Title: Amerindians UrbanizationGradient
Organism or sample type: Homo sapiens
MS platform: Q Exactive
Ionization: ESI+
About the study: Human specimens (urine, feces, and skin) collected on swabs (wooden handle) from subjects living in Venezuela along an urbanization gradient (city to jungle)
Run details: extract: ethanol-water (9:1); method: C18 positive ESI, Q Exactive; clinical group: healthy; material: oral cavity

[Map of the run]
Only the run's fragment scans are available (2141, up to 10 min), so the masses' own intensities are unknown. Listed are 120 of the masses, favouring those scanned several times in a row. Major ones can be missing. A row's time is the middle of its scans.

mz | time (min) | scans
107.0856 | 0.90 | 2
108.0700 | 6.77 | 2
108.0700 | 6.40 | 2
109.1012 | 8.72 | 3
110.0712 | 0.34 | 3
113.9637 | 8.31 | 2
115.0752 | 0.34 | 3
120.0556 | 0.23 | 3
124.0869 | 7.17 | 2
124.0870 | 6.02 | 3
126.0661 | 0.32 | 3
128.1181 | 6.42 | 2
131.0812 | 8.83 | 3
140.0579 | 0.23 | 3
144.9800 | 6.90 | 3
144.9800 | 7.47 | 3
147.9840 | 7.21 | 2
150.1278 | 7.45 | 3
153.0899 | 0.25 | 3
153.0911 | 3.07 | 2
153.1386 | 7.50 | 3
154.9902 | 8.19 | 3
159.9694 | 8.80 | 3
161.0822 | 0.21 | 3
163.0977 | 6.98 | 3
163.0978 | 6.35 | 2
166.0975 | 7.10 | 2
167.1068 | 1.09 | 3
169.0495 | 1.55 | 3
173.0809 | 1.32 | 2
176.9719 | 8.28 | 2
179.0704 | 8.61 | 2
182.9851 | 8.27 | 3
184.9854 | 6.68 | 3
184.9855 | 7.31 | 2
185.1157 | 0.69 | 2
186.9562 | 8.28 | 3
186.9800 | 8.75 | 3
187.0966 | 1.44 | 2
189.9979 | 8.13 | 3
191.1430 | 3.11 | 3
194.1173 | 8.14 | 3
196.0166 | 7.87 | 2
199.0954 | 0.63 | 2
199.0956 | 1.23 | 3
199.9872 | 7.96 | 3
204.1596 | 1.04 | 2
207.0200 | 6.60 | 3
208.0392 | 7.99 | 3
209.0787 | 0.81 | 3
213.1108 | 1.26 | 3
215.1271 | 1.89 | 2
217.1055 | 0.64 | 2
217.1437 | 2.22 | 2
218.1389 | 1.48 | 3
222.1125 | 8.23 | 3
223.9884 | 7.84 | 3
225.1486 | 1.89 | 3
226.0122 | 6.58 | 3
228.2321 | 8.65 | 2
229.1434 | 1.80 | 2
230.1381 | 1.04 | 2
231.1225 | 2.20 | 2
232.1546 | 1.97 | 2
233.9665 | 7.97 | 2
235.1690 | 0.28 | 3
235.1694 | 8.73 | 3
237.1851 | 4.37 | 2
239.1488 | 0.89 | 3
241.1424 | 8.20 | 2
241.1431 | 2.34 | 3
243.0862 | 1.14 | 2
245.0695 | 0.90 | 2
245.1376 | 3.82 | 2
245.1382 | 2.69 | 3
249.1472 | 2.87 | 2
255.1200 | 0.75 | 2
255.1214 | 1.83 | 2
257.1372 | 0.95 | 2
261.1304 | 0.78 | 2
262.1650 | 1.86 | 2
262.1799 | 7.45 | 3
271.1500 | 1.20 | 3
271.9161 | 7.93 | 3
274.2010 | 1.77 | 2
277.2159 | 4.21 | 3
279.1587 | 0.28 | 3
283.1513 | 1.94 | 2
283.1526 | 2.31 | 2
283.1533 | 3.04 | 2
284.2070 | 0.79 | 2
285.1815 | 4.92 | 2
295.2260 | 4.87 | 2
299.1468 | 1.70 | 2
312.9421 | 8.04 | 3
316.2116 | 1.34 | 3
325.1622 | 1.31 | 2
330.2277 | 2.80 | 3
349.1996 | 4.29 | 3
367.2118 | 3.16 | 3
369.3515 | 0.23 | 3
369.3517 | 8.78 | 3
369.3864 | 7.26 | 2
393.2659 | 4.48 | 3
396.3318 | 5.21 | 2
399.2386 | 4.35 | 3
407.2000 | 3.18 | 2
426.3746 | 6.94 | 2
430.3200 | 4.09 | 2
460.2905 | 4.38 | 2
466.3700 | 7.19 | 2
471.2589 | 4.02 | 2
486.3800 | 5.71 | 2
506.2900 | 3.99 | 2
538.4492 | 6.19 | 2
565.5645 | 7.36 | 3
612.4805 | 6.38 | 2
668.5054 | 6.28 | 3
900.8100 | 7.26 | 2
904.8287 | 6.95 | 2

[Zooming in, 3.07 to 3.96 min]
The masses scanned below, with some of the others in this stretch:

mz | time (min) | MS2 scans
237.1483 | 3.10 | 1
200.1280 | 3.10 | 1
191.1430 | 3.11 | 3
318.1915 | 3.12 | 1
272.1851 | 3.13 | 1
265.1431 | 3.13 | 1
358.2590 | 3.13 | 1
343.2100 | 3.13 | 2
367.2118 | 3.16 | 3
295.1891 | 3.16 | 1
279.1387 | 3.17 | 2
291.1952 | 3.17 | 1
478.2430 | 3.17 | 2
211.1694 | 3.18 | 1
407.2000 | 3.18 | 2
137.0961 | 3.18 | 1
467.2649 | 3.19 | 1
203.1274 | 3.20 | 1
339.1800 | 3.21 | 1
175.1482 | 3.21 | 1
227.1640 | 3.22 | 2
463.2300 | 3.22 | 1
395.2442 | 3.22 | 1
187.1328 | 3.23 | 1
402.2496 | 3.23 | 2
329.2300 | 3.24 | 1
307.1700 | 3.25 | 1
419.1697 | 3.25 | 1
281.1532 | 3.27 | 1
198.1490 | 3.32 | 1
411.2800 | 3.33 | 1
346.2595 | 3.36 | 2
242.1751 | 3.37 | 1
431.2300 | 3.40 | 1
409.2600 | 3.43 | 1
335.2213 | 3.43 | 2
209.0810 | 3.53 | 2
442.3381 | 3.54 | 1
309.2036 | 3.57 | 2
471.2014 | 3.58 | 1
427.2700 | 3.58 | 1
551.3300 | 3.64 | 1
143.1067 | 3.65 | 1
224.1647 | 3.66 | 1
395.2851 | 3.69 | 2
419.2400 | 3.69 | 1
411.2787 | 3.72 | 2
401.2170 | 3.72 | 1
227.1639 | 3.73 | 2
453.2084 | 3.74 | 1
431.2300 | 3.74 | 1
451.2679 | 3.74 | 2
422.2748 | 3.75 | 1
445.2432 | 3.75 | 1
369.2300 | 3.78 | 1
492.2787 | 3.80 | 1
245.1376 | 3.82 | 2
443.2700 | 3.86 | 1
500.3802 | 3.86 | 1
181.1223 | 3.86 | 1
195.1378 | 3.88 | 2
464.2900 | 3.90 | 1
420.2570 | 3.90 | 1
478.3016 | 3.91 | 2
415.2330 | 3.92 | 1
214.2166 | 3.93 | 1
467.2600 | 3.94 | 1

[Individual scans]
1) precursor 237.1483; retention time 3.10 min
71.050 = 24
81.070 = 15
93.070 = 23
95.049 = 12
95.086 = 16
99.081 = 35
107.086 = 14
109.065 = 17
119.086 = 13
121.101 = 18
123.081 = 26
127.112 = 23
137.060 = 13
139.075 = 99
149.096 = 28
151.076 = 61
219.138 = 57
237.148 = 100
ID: The ion is C14H21O3+. (p = 1.00).
Peak formulas, by exact mass: 71.050 = C4H7O+; 81.070 = C6H9+; 93.070 = C7H9+; 95.049 = C6H7O+; 95.086 = C7H11+; 99.081 = C6H11O+; 107.086 = C8H11+; 109.065 = C7H9O+; 119.086 = C9H11+; 127.112 = C8H15O+; 137.060 = C8H9O2+; 139.075 = C8H11O2+ (C6H10O lost); 149.096 = C10H13O+ (C4H8O2 lost); 151.076 = C9H11O2+ (C5H10O lost); 219.138 = C14H19O2+ (H2O lost); 237.148 = C14H21O3+ (precursor)

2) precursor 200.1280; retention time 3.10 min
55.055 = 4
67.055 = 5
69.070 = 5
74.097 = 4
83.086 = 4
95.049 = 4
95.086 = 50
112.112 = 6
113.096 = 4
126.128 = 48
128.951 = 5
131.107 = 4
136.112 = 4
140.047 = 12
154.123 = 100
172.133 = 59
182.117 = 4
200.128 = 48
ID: The ion is C10H18NO3+. (p = 0.99). Class: Carboxylic acids and derivatives.
Peak formulas, by exact mass: 67.055 = C5H7+; 69.070 = C5H9+; 74.097 = C4H12N+; 95.049 = C6H7O+; 95.086 = C7H11+; 112.112 = C7H14N+ (C3H4O3 lost); 113.096 = C7H13O+ (C3H5NO2 lost); 126.128 = C8H16N+ (C2H2O3 lost); 136.112 = C9H14N+ (CH2O2 + H2O lost); 140.047 = C7H8O3+•; 154.123 = C9H16NO+ (CH2O2 lost); 172.133 = C9H18NO2+ (CO lost); 200.128 = C10H18NO3+ (precursor)

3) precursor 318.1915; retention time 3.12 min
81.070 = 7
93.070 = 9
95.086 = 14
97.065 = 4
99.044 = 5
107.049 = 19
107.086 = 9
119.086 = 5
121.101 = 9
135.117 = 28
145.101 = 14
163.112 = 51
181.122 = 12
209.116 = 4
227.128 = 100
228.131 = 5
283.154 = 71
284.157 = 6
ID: Ion C15H28NO6+, likely [M+NH4]+ of C15H24O6; structure open. (p = 0.97).
Peak formulas, by exact mass: 81.070 = C6H9+; 93.070 = C7H9+; 95.086 = C7H11+; 97.065 = C6H9O+; 99.044 = C5H7O2+; 107.049 = C7H7O+; 107.086 = C8H11+; 119.086 = C9H11+; 135.117 = C10H15+; 145.101 = C11H13+; 163.112 = C11H15O+; 181.122 = C11H17O2+; 209.116 = C12H17O3+; 227.128 = C12H19O4+ (C3H9NO2 lost); 283.154 = C15H23O5+ (H2O + NH3 lost)

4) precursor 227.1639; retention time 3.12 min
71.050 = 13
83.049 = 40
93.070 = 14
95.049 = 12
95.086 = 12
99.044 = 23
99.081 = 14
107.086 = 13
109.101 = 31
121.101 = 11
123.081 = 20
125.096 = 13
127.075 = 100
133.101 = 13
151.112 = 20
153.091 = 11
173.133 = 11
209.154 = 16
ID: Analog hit: 7-methylidene-10-oxo-4-propan-2-ylundec-5-enoic acid | C=C(C=CC(CCC(=O)O)C(C)C)CCC(C)=O | [M+H]+ | delta -26.0157 | -C2H2. That gives C13H22O3 ([M+H]+). The formula is firmer than the structure.
Peak formulas, by exact mass: 71.050 = C4H7O+; 83.049 = C5H7O+; 93.070 = C7H9+; 95.049 = C6H7O+; 95.086 = C7H11+; 99.044 = C5H7O2+; 107.086 = C8H11+; 109.101 = C8H13+; 127.075 = C7H11O2+; 151.112 = C10H15O+ (C3H8O2 lost); 153.091 = C9H13O2+ (C4H10O lost); 173.133 = C13H17+ (3 H2O lost); 209.154 = C13H21O2+ (H2O lost)

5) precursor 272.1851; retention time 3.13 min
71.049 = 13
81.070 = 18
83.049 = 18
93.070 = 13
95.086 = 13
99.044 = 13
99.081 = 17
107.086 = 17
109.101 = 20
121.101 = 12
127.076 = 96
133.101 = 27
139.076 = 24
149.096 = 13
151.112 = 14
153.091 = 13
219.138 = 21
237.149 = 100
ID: The ion is C14H26NO4+. (p = 0.98).
Peak formulas, by exact mass: 71.049 = C4H7O+; 81.070 = C6H9+; 83.049 = C5H7O+; 93.070 = C7H9+; 95.086 = C7H11+; 99.044 = C5H7O2+; 99.081 = C6H11O+; 107.086 = C8H11+; 109.101 = C8H13+; 127.076 = C7H11O2+; 139.076 = C8H11O2+; 149.096 = C10H13O+; 151.112 = C10H15O+; 153.091 = C9H13O2+; 219.138 = C14H19O2+ (2 H2O + NH3 lost); 237.149 = C14H21O3+ (H2O + NH3 lost)

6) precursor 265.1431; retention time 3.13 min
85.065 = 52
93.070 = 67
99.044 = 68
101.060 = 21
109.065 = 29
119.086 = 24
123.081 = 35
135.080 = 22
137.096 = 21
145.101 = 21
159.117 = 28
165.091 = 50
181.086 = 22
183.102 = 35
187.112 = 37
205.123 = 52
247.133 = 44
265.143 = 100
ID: The ion is C15H21O4+. (p = 1.00).
Peak formulas, by exact mass: 85.065 = C5H9O+; 93.070 = C7H9+; 99.044 = C5H7O2+; 101.060 = C5H9O2+; 109.065 = C7H9O+; 119.086 = C9H11+; 137.096 = C9H13O+; 145.101 = C11H13+; 159.117 = C12H15+; 165.091 = C10H13O2+; 181.086 = C10H13O3+ (C5H8O lost); 183.102 = C10H15O3+ (C5H6O lost); 187.112 = C13H15O+ (C2H6O3 lost); 205.123 = C13H17O2+ (C2H4O2 lost); 247.133 = C15H19O3+ (H2O lost); 265.143 = C15H21O4+ (precursor)

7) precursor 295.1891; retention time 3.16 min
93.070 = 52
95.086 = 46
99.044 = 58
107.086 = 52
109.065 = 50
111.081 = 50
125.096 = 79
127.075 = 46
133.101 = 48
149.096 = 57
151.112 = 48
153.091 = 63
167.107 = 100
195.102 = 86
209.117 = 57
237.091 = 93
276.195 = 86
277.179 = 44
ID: The ion is C17H27O4+. (p = 0.99).
Peak formulas, by exact mass: 93.070 = C7H9+; 95.086 = C7H11+; 99.044 = C5H7O2+; 107.086 = C8H11+; 109.065 = C7H9O+; 111.081 = C7H11O+; 127.075 = C7H11O2+; 149.096 = C10H13O+; 151.112 = C10H15O+; 153.091 = C9H13O2+; 167.107 = C10H15O2+; 195.102 = C11H15O3+; 209.117 = C12H17O3+ (C5H10O lost); 277.179 = C17H25O3+ (H2O lost)

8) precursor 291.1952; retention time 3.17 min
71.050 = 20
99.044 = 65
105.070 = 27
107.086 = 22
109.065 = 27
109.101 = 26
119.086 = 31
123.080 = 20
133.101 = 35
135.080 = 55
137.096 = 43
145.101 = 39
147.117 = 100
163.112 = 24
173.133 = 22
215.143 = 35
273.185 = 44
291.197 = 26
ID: The ion is C18H27O3+. (p = 1.00).
Peak formulas, by exact mass: 71.050 = C4H7O+; 99.044 = C5H7O2+; 105.070 = C8H9+; 107.086 = C8H11+; 109.065 = C7H9O+; 109.101 = C8H13+; 119.086 = C9H11+; 137.096 = C9H13O+; 145.101 = C11H13+; 147.117 = C11H15+; 163.112 = C11H15O+; 173.133 = C13H17+; 215.143 = C15H19O+ (C3H8O2 lost); 273.185 = C18H25O2+ (H2O lost); 291.197 = C18H27O3+ (precursor)

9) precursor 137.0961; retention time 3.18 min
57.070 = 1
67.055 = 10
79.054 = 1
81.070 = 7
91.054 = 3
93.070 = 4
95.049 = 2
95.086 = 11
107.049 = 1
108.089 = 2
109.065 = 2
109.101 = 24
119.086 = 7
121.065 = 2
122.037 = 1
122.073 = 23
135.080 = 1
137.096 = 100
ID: The ion is C9H13O+. (p = 1.00).
Peak formulas, by exact mass: 57.070 = C4H9+ (C5H4O lost); 67.055 = C5H7+ (C4H6O lost); 79.054 = C6H7+ (C3H6O lost); 81.070 = C6H9+ (C3H4O lost); 91.054 = C7H7+ (C2H6O lost); 93.070 = C7H9+ (C2H4O lost); 95.049 = C6H7O+ (C3H6 lost); 95.086 = C7H11+ (C2H2O lost); 107.049 = C7H7O+ (C2H6 lost); 109.065 = C7H9O+ (C2H4 lost); 109.101 = C8H13+ (CO lost); 119.086 = C9H11+ (H2O lost); 121.065 = C8H9O+ (CH4 lost); 122.073 = C8H10O+•; 137.096 = C9H13O+ (precursor)

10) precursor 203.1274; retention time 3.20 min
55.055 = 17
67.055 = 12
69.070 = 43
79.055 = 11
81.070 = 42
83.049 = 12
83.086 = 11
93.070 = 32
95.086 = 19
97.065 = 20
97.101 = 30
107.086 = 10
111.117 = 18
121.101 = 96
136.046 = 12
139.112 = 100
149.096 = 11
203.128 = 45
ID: C10H18O4, [M+H]+: Sebacic acid or an isomer (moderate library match). O=C(O)CCCCCCCCC(=O)O. (Lipids and lipid-like molecules / Fatty Acyls).
Peak formulas, by exact mass: 55.055 = C4H7+; 67.055 = C5H7+; 69.070 = C5H9+; 79.055 = C6H7+; 81.070 = C6H9+; 83.049 = C5H7O+; 93.070 = C7H9+; 95.086 = C7H11+; 97.065 = C6H9O+; 97.101 = C7H13+; 107.086 = C8H11+; 111.117 = C8H15+ (C2H4O4 lost); 139.112 = C9H15O+ (CH2O2 + H2O lost); 149.096 = C10H13O+ (3 H2O lost); 203.128 = C10H19O4+ (precursor)

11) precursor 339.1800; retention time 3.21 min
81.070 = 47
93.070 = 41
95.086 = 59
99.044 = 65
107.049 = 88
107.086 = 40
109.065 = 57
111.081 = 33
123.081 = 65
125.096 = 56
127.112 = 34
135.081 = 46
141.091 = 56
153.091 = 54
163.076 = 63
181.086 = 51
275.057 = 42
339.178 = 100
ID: The ion is C18H27O6+. (p = 0.92).
Peak formulas, by exact mass: 81.070 = C6H9+; 93.070 = C7H9+; 95.086 = C7H11+; 99.044 = C5H7O2+; 107.049 = C7H7O+; 107.086 = C8H11+; 109.065 = C7H9O+; 111.081 = C7H11O+; 127.112 = C8H15O+; 141.091 = C8H13O2+; 153.091 = C9H13O2+; 163.076 = C10H11O2+; 181.086 = C10H13O3+; 339.178 = C18H27O6+ (precursor)

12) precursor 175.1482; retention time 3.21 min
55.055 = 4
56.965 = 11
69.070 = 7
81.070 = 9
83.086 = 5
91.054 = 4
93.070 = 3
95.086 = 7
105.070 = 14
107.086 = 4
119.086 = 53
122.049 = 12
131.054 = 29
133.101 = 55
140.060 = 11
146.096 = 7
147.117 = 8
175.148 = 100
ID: The ion is C13H19+. (p = 1.00).
Peak formulas, by exact mass: 55.055 = C4H7+; 69.070 = C5H9+; 81.070 = C6H9+ (C7H10 lost); 83.086 = C6H11+ (C7H8 lost); 91.054 = C7H7+ (C6H12 lost); 93.070 = C7H9+ (C6H10 lost); 95.086 = C7H11+ (C6H8 lost); 105.070 = C8H9+ (C5H10 lost); 107.086 = C8H11+ (C5H8 lost); 119.086 = C9H11+ (C4H8 lost); 147.117 = C11H15+ (C2H4 lost); 175.148 = C13H19+ (precursor)

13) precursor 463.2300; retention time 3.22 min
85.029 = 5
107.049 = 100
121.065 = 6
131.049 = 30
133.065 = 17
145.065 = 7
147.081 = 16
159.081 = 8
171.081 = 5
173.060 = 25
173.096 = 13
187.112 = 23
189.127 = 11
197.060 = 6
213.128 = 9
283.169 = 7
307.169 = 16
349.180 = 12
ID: Putatively 2-[1,7-bis(4-hydroxyphenyl)heptan-3-yloxy]-6-(hydroxymethyl)oxane-3,4,5-triol (C25H34O8, [M+H]+): OCC1OC(OC(CCCCc2ccc(O)cc2)CCc2ccc(O)cc2)C(O)C(O)C1O Stereochemistry is not determined. Compound class: Phenylpropanoids and polyketides / Diarylheptanoids.
Peak formulas, by exact mass: 85.029 = C4H5O2+; 107.049 = C7H7O+; 121.065 = C8H9O+; 131.049 = C9H7O+; 133.065 = C9H9O+; 145.065 = C10H9O+; 147.081 = C10H11O+; 159.081 = C11H11O+; 171.081 = C12H11O+; 173.060 = C11H9O2+; 173.096 = C12H13O+; 187.112 = C13H15O+; 189.127 = C13H17O+; 197.060 = C13H9O2+; 213.128 = C15H17O+; 283.169 = C19H23O2+; 349.180 = C23H25O3+

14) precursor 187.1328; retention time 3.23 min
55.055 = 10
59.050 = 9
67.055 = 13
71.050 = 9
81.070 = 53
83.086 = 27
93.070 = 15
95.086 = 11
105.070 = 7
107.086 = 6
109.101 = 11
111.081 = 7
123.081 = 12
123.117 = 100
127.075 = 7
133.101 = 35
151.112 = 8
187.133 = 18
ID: Level 3: related to the [M+H]+ ion of 3-hydroxy-8-undecenoic acid, CCC=CCCCCC(O)CC(=O)O, with -CH2 (-14.0157 Da). Ion C10H19O3+, neutral C10H18O3. The formula is firmer than the structure.
Peak formulas, by exact mass: 55.055 = C4H7+; 59.050 = C3H7O+; 67.055 = C5H7+; 71.050 = C4H7O+; 81.070 = C6H9+; 83.086 = C6H11+; 93.070 = C7H9+; 95.086 = C7H11+ (C3H8O3 lost); 105.070 = C8H9+; 107.086 = C8H11+; 109.101 = C8H13+ (C2H6O3 lost); 123.117 = C9H15+ (CH2O2 + H2O lost); 127.075 = C7H11O2+ (C3H8O lost); 151.112 = C10H15O+ (2 H2O lost); 187.133 = C10H19O3+ (precursor)

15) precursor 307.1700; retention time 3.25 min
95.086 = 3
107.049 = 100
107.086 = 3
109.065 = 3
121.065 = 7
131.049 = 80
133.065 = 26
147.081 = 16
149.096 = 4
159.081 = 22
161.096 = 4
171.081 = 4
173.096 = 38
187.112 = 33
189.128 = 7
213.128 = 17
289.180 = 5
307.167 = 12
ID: The ion is C21H23O2+. (p = 0.98).
Peak formulas, by exact mass: 107.049 = C7H7O+; 121.065 = C8H9O+; 131.049 = C9H7O+; 133.065 = C9H9O+; 147.081 = C10H11O+; 159.081 = C11H11O+; 173.096 = C12H13O+; 187.112 = C13H15O+; 189.128 = C13H17O+; 213.128 = C15H17O+ (C6H6O lost); 307.167 = C21H23O2+ (precursor)

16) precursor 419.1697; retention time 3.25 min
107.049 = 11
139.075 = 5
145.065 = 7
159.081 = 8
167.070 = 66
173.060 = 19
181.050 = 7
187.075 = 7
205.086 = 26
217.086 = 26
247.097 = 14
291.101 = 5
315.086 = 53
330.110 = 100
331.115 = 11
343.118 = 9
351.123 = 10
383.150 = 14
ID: Tentative: syringaresinol (C22H26O8, [M+H]+), COc1cc(C2OCC3C(c4cc(OC)c(O)c(OC)c4)OCC23)cc(OC)c1O, or a close isomer. (Furanoid lignans).
Peak formulas, by exact mass: 107.049 = C7H7O+; 145.065 = C10H9O+; 167.070 = C9H11O3+; 173.060 = C11H9O2+; 181.050 = C9H9O4+; 187.075 = C12H11O2+; 205.086 = C12H13O3+; 217.086 = C13H13O3+; 247.097 = C14H15O4+; 291.101 = C19H15O3+; 315.086 = C17H15O6+; 330.110 = C18H18O6+•; 343.118 = C19H19O6+ (C3H8O2 lost); 351.123 = C21H19O5+

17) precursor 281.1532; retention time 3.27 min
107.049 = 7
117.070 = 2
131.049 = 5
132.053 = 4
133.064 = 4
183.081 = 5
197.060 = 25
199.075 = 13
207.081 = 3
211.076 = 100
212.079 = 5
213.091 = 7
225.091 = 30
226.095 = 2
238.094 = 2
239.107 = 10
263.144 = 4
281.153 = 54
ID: The ion is C19H21O2+. (p = 1.00).
Peak formulas, by exact mass: 107.049 = C7H7O+; 131.049 = C9H7O+; 183.081 = C13H11O+ (C6H10O lost); 197.060 = C13H9O2+ (C6H12 lost); 199.075 = C13H11O2+ (C6H10 lost); 211.076 = C14H11O2+ (C5H10 lost); 213.091 = C14H13O2+ (C5H8 lost); 225.091 = C15H13O2+ (C4H8 lost); 239.107 = C16H15O2+ (C3H6 lost); 281.153 = C19H21O2+ (precursor)

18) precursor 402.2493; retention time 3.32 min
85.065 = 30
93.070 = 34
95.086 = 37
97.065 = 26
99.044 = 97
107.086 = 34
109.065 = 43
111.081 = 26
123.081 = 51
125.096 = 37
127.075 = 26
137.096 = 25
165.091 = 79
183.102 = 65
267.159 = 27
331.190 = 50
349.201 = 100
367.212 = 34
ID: Ion C20H36NO7+, likely [M+NH4]+ of C20H32O7; structure open. (p = 0.98).
Peak formulas, by exact mass: 85.065 = C5H9O+; 93.070 = C7H9+; 95.086 = C7H11+; 97.065 = C6H9O+; 99.044 = C5H7O2+; 107.086 = C8H11+; 109.065 = C7H9O+; 111.081 = C7H11O+; 127.075 = C7H11O2+; 137.096 = C9H13O+; 165.091 = C10H13O2+; 183.102 = C10H15O3+; 267.159 = C15H23O4+; 331.190 = C20H27O4+; 349.201 = C20H29O5+ (2 H2O + NH3 lost); 367.212 = C20H31O6+ (H2O + NH3 lost)

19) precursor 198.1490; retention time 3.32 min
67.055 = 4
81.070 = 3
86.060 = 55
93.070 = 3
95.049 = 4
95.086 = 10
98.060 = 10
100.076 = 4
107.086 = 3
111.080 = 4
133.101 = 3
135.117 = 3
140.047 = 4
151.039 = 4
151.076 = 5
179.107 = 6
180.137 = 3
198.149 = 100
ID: The ion is C11H20NO2+. (p = 0.99).
Peak formulas, by exact mass: 67.055 = C5H7+; 81.070 = C6H9+; 86.060 = C4H8NO+; 93.070 = C7H9+; 95.049 = C6H7O+; 95.086 = C7H11+; 98.060 = C5H8NO+; 100.076 = C5H10NO+ (C6H10O lost); 107.086 = C8H11+ (C3H9NO2 lost); 111.080 = C7H11O+ (C4H9NO lost); 135.117 = C10H15+ (CH5NO2 lost); 180.137 = C11H18NO+ (H2O lost); 198.149 = C11H20NO2+ (precursor)

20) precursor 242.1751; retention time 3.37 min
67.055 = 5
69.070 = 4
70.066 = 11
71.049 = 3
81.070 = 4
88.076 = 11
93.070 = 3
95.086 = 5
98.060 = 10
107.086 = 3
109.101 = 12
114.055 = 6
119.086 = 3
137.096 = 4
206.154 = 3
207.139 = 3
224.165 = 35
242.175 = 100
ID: The ion is C13H24NO3+. (p = 1.00).
Peak formulas, by exact mass: 67.055 = C5H7+; 69.070 = C5H9+; 70.066 = C4H8N+; 71.049 = C4H7O+; 81.070 = C6H9+; 88.076 = C4H10NO+; 93.070 = C7H9+; 95.086 = C7H11+; 98.060 = C5H8NO+; 107.086 = C8H11+; 109.101 = C8H13+; 114.055 = C5H8NO2+; 119.086 = C9H11+; 137.096 = C9H13O+; 206.154 = C13H20NO+ (2 H2O lost); 207.139 = C13H19O2+ (H2O + NH3 lost); 224.165 = C13H22NO2+ (H2O lost); 242.175 = C13H24NO3+ (precursor)

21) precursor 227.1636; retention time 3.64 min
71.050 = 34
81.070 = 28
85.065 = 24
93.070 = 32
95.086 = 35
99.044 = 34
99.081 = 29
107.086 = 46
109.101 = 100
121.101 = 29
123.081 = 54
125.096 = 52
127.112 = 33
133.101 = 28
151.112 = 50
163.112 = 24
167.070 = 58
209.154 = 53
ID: Ion C13H23O3+, likely [M+H]+ of C13H22O3; structure open. (p = 0.89).
Peak formulas, by exact mass: 71.050 = C4H7O+; 81.070 = C6H9+; 85.065 = C5H9O+; 93.070 = C7H9+; 95.086 = C7H11+; 99.044 = C5H7O2+; 99.081 = C6H11O+; 107.086 = C8H11+; 109.101 = C8H13+; 127.112 = C8H15O+; 151.112 = C10H15O+ (C3H8O2 lost); 163.112 = C11H15O+; 209.154 = C13H21O2+ (H2O lost)

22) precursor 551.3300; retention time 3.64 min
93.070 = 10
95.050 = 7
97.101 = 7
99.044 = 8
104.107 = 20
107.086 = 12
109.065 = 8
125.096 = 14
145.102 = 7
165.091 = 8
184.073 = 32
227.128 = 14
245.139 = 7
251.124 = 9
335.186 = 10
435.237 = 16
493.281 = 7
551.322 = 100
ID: Fragments with one fitting formula: 145.102 C11H13+, 109.065 C7H9O+, 107.086 C8H11+, 104.107 C5H14NO+, 99.044 C5H7O2+, 97.101 C7H13+, 95.050 C6H7O+, 93.070 C7H9+. Often a marker: 104.107 (choline); isomers are possible.

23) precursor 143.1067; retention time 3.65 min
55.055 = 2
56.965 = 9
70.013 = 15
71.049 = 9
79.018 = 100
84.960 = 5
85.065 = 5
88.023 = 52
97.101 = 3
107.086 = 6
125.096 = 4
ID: Ion C8H15O2+, likely [M+H]+ of C8H14O2; structure open. Much of the strong signal is not assigned to this ion.

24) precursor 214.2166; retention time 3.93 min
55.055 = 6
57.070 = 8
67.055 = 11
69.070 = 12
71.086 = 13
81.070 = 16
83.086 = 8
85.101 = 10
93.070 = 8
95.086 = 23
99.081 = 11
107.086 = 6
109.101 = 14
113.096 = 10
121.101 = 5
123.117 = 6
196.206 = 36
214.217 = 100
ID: Ion C13H28NO+, likely [M+H]+ of C13H27NO; structure open. (p = 0.97).
Peak formulas, by exact mass: 55.055 = C4H7+; 57.070 = C4H9+; 67.055 = C5H7+; 69.070 = C5H9+; 71.086 = C5H11+; 81.070 = C6H9+; 83.086 = C6H11+; 85.101 = C6H13+; 93.070 = C7H9+; 95.086 = C7H11+; 99.081 = C6H11O+; 107.086 = C8H11+; 109.101 = C8H13+; 113.096 = C7H13O+; 196.206 = C13H26N+ (H2O lost); 214.217 = C13H28NO+ (precursor)

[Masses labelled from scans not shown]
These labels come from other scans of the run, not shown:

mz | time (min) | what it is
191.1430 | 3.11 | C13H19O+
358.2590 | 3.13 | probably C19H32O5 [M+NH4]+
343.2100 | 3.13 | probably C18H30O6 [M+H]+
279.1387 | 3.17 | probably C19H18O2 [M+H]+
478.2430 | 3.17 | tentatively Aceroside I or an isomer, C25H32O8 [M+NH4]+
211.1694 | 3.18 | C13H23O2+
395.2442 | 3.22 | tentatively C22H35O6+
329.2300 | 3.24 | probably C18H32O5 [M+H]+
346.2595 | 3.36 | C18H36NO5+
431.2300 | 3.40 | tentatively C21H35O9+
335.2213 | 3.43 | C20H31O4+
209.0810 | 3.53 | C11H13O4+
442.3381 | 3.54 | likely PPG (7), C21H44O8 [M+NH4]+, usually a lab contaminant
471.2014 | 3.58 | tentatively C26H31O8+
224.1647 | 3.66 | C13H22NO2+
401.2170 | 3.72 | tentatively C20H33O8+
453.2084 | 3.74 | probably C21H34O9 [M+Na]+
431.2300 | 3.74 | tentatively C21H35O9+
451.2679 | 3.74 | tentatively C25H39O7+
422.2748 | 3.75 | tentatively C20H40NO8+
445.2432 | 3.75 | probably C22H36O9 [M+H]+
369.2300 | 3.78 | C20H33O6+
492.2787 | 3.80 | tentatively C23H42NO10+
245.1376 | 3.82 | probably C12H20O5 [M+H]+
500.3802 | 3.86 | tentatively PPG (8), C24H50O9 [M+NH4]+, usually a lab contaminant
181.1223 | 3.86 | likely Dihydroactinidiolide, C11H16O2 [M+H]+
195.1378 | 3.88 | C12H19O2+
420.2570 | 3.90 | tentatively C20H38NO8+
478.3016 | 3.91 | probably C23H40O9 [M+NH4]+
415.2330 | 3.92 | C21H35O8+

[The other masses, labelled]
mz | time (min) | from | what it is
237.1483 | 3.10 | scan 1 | C14H21O3+
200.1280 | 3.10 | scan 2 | C10H18NO3+
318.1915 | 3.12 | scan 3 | probably C15H24O6 [M+NH4]+
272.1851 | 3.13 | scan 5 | C14H26NO4+
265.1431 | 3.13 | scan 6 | C15H21O4+
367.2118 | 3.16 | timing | probably [M+H-H2O]+ of the molecule that gives 402.2496 (C20H32O7)
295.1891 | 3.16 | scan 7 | C17H27O4+
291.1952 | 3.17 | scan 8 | C18H27O3+
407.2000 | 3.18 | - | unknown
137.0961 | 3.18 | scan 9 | C9H13O+
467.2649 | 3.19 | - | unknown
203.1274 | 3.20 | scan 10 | tentatively Sebacic acid or an isomer, C10H18O4 [M+H]+
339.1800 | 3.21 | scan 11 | C18H27O6+
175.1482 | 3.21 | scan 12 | C13H19+
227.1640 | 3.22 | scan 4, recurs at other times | probably C13H22O3 [M+H]+ (perhaps background, or a peak's tail)
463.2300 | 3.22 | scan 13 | putatively 2-[1,7-bis(4-hydroxyphenyl)heptan-3-yloxy]-6-(hydroxymethyl)oxane-3,4,5-triol or an isomer, C25H34O8 [M+H]+
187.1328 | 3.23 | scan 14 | probably C10H18O3 [M+H]+
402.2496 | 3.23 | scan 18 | probably C20H32O7 [M+NH4]+
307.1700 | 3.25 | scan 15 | C21H23O2+
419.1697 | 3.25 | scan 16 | tentatively syringaresinol or an isomer, C22H26O8 [M+H]+
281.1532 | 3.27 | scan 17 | C19H21O2+
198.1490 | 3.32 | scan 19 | C11H20NO2+
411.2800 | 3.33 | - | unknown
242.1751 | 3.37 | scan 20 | C13H24NO3+
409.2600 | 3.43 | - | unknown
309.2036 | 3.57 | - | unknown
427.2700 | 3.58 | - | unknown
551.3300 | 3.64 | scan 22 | unknown
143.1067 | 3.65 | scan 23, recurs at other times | probably C8H14O2 [M+H]+ (the spectrum may be mixed) (perhaps background, or a peak's tail)
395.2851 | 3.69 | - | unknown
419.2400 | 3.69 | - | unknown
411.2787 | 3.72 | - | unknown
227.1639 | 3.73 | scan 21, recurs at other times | probably C13H22O3 [M+H]+ (perhaps background, or a peak's tail)
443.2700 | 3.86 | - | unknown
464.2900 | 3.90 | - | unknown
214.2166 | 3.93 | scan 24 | probably C13H27NO [M+H]+
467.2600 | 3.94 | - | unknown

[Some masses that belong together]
- At 3.23 min, 2 masses probably come from one molecule, C20H32O7: 402.2496 [M+NH4]+ and 367.2118 [M+H-H2O]+.